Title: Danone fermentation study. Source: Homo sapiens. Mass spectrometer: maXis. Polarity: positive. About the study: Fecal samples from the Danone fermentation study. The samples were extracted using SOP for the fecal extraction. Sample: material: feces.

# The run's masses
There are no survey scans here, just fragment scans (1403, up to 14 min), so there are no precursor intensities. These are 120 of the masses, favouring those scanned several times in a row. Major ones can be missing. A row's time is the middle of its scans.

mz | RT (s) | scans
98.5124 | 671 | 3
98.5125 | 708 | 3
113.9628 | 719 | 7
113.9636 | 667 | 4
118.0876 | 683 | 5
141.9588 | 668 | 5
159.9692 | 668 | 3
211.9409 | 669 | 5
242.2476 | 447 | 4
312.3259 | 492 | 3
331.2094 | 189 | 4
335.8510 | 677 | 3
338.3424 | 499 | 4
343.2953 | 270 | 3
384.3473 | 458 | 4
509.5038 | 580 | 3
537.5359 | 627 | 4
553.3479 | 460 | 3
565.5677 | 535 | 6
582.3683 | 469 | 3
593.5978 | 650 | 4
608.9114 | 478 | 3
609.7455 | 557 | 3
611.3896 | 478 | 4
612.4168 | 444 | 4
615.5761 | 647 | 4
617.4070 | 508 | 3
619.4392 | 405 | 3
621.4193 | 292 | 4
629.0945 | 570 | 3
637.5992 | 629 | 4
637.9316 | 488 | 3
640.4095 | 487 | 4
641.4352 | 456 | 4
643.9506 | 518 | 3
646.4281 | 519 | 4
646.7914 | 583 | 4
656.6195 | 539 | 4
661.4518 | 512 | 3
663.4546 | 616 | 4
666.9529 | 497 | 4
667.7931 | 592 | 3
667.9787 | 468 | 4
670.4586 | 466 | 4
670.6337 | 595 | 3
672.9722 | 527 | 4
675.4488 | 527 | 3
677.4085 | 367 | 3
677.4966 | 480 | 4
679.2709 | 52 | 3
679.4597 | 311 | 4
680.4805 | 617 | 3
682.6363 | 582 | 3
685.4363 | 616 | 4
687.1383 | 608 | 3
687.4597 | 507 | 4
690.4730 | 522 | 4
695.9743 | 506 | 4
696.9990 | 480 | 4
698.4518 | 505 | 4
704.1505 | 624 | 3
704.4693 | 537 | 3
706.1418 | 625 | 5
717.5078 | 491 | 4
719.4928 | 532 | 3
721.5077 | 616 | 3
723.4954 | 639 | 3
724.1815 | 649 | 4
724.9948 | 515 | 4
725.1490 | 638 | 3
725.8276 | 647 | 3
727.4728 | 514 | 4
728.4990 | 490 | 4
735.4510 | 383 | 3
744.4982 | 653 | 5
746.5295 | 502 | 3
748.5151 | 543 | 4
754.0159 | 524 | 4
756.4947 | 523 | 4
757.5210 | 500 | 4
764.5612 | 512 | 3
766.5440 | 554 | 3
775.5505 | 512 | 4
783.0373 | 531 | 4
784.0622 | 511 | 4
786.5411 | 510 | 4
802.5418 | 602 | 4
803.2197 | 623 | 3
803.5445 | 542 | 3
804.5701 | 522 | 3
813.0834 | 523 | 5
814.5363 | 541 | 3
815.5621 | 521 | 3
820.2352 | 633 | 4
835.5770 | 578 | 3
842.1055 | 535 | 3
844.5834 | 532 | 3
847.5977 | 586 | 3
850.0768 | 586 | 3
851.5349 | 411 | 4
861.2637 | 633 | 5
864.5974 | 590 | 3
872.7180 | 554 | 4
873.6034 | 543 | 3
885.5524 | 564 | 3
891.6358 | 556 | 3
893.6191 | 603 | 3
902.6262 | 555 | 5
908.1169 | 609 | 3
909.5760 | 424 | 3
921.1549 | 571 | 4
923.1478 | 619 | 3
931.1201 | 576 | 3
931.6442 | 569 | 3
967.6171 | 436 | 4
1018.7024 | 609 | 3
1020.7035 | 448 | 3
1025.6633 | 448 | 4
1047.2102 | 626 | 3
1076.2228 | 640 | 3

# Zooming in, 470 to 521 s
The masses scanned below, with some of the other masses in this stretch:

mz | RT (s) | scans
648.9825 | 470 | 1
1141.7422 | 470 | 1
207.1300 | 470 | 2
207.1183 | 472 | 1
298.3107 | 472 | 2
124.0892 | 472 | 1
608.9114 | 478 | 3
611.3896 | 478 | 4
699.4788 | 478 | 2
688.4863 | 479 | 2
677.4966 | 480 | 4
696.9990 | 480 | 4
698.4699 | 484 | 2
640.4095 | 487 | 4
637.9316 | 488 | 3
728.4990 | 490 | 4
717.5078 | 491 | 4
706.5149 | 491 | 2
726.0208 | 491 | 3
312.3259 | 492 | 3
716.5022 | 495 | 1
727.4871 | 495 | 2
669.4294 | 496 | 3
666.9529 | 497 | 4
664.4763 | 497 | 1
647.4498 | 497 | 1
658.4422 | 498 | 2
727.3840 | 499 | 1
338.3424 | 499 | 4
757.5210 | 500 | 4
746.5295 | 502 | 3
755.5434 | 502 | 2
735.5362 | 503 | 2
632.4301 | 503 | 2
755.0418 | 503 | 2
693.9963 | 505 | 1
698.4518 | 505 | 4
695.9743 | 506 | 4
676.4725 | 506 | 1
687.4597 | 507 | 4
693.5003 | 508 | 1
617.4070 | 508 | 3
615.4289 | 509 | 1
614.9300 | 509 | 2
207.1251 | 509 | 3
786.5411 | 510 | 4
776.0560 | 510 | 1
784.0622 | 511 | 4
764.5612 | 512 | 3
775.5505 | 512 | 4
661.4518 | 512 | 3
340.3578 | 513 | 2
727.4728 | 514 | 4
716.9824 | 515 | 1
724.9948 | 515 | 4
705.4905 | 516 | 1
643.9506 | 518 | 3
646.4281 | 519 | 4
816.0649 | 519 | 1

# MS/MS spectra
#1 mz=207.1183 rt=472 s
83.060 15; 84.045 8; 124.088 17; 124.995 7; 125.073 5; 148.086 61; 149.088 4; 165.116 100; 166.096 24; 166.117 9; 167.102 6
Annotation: Unknown.

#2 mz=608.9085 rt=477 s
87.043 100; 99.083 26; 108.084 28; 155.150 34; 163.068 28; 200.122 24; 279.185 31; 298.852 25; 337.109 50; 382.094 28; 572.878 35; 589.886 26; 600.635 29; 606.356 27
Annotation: Low-mass fragments fit 87.043 C4H7O2+.

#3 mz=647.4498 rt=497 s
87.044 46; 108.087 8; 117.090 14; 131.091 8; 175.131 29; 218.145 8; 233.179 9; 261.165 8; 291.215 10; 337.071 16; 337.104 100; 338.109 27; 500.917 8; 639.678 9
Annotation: Low-mass fragments fit 87.044 C4H7O2+.

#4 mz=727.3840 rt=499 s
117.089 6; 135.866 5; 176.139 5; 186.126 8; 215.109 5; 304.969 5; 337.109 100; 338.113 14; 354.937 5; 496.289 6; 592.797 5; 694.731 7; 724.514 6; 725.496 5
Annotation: Tentative composition C43H52N4NaO5+.
Peaks:
  176.139 C7H18N3O2+
  186.126 C11H17NNa+
  337.109 C21H13N4O+

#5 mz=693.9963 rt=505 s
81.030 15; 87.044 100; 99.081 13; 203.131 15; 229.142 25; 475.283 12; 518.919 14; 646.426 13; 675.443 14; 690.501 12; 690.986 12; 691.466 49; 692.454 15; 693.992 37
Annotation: Low-mass fragments fit 99.081 C6H11O+, 87.044 C4H7O2+.

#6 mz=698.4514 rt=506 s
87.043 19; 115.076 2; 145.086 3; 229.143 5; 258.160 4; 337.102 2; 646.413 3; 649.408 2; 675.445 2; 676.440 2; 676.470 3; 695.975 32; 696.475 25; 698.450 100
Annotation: Low-mass fragments fit 145.086 C7H13O3+, 115.076 C6H11O2+, 87.043 C4H7O2+.

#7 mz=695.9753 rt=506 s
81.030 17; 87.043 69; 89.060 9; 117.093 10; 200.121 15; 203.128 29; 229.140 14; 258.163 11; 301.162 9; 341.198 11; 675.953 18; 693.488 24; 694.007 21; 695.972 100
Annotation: Low-mass fragments fit 89.060 C4H9O2+, 87.043 C4H7O2+.

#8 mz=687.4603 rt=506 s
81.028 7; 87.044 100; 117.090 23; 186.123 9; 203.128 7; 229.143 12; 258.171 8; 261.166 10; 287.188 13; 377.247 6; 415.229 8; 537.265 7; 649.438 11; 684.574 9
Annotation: Low-mass fragments fit 87.044 C4H7O2+.

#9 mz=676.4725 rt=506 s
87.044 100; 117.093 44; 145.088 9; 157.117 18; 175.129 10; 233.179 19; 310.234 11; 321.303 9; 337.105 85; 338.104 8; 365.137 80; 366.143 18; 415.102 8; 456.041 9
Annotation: Low-mass fragments fit 87.044 C4H7O2+.

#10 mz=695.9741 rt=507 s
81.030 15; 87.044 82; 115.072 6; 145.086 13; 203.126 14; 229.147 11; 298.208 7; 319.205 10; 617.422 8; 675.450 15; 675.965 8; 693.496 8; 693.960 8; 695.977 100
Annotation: Low-mass fragments fit 145.086 C7H13O3+, 87.044 C4H7O2+.

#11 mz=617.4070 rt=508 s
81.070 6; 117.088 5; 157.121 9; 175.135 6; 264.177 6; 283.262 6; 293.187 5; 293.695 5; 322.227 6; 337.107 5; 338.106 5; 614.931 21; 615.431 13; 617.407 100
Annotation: Tentative composition C36H57O8+. A better scan would help confirm this.

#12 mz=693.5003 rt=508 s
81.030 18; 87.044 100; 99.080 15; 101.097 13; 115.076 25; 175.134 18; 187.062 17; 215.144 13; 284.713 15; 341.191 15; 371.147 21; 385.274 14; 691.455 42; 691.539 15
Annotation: Low-mass fragments fit 115.076 C6H11O2+, 87.044 C4H7O2+.

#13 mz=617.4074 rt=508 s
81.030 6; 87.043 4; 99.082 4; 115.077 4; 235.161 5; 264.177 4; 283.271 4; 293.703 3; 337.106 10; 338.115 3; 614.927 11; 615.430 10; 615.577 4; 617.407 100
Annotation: Tentative composition C36H57O8+. A better scan would help confirm this.

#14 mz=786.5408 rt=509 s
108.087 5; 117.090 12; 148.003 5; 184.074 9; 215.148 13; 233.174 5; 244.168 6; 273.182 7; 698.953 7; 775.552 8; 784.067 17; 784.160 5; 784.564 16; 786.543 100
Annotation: Tentative composition C46H77NO7P+. A better scan would help confirm this.

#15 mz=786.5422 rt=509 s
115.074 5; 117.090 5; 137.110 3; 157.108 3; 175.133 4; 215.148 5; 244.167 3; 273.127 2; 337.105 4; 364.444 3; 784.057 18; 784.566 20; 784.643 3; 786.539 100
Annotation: Tentative composition C46H77NO7P+. A better scan would help confirm this.

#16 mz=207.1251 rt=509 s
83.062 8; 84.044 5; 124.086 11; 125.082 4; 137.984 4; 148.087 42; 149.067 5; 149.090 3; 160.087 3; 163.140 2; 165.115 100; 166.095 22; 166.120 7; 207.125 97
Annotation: Ion C10H15N4O+, likely [M+H]+ of C10H14N4O; structure open.

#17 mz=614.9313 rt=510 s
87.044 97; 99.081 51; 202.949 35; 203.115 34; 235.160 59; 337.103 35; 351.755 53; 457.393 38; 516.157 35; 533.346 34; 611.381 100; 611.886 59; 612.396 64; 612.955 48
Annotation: Low-mass fragments fit 99.081 C6H11O+, 87.044 C4H7O2+.

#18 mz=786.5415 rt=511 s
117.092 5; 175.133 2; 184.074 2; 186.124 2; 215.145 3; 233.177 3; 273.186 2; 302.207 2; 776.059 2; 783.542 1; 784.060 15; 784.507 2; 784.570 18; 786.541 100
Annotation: Tentative composition C46H77NO7P+. A better scan would help confirm this.

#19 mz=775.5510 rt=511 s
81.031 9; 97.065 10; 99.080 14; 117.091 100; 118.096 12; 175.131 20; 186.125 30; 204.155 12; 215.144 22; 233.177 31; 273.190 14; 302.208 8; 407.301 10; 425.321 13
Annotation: Low-mass fragments fit 117.091 C6H13O2+, 97.065 C6H9O+.

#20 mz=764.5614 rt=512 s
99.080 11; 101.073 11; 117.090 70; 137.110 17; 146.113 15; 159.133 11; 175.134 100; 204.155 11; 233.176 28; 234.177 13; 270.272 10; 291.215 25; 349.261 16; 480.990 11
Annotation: Tentative composition C44H79NO7P+. A better scan would help confirm this.

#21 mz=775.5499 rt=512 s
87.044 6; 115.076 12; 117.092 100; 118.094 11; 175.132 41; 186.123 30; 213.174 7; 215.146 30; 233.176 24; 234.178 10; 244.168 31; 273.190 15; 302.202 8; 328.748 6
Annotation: Low-mass fragments fit 115.076 C6H11O2+, 87.044 C4H7O2+.

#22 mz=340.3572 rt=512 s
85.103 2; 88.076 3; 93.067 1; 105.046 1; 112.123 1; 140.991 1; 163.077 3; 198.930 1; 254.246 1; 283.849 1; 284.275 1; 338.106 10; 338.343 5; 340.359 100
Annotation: Ion formula C22H46NO+; adduct and structure open. A better scan would help confirm this.

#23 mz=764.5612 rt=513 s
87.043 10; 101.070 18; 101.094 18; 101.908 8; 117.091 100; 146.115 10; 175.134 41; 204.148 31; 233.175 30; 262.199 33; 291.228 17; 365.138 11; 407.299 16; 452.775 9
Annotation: Tentatively the lipid PC 36:4 (C44H80NO8P, [M+H-H2O]+). A better scan would help confirm this.
Peaks:
  117.091 C6H13O2+
  175.134 C9H19O3+
  233.175 C12H25O4+

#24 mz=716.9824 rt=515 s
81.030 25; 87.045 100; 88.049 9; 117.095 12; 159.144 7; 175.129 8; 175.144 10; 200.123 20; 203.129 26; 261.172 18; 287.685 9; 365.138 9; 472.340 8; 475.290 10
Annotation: Low-mass fragments fit 87.045 C4H7O2+.

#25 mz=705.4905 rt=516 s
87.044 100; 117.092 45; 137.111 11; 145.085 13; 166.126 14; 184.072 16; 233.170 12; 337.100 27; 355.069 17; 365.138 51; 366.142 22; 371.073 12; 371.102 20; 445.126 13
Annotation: Low-mass fragments fit 87.044 C4H7O2+.

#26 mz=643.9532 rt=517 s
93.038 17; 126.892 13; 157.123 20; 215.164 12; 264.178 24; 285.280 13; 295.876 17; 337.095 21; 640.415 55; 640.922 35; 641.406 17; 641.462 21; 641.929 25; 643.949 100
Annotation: Low-mass fragments fit 157.123 C9H17O2+.

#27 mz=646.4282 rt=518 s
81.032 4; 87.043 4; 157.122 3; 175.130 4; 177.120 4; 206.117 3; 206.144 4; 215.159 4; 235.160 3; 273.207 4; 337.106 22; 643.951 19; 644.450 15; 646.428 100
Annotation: Low-mass fragments fit 157.122 C9H17O2+, 87.043 C4H7O2+.

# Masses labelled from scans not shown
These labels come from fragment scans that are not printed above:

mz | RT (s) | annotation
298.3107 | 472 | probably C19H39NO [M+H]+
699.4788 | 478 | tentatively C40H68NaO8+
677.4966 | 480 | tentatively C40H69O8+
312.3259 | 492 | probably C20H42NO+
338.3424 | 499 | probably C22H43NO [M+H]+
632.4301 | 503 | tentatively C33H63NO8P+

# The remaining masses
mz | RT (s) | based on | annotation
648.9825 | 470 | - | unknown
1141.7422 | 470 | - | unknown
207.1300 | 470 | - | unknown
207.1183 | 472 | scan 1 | unknown
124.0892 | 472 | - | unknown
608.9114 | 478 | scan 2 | unknown
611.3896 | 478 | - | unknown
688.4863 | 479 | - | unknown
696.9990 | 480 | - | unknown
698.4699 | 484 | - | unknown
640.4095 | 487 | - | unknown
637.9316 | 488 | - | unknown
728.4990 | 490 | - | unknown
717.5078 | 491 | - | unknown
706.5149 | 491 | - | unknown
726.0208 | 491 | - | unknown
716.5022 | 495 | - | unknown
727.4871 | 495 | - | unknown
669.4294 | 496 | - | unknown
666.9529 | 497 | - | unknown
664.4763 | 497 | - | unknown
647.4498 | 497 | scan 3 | unknown
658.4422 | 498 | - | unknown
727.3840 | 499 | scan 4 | tentatively C43H52N4NaO5+
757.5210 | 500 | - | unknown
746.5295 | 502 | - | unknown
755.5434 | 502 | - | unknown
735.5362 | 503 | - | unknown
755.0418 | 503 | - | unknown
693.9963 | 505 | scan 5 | unknown
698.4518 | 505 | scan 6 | unknown
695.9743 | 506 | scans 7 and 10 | unknown
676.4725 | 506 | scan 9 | unknown
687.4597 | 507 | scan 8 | unknown
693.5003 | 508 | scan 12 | unknown
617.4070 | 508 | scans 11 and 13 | tentatively C36H57O8+
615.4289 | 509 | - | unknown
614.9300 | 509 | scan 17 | unknown
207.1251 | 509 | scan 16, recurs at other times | probably C10H14N4O [M+H]+ (perhaps background, or a peak's tail)
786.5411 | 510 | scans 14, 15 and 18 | tentatively C46H77NO7P+
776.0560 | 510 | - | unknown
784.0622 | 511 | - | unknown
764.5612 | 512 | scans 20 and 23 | tentatively PC 36:4, C44H80NO8P [M+H-H2O]+
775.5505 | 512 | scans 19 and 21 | unknown
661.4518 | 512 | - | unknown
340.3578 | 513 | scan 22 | probably C22H46NO+
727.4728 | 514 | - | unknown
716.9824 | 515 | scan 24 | unknown
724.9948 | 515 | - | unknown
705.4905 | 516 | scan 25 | unknown
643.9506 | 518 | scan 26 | unknown
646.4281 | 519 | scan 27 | unknown
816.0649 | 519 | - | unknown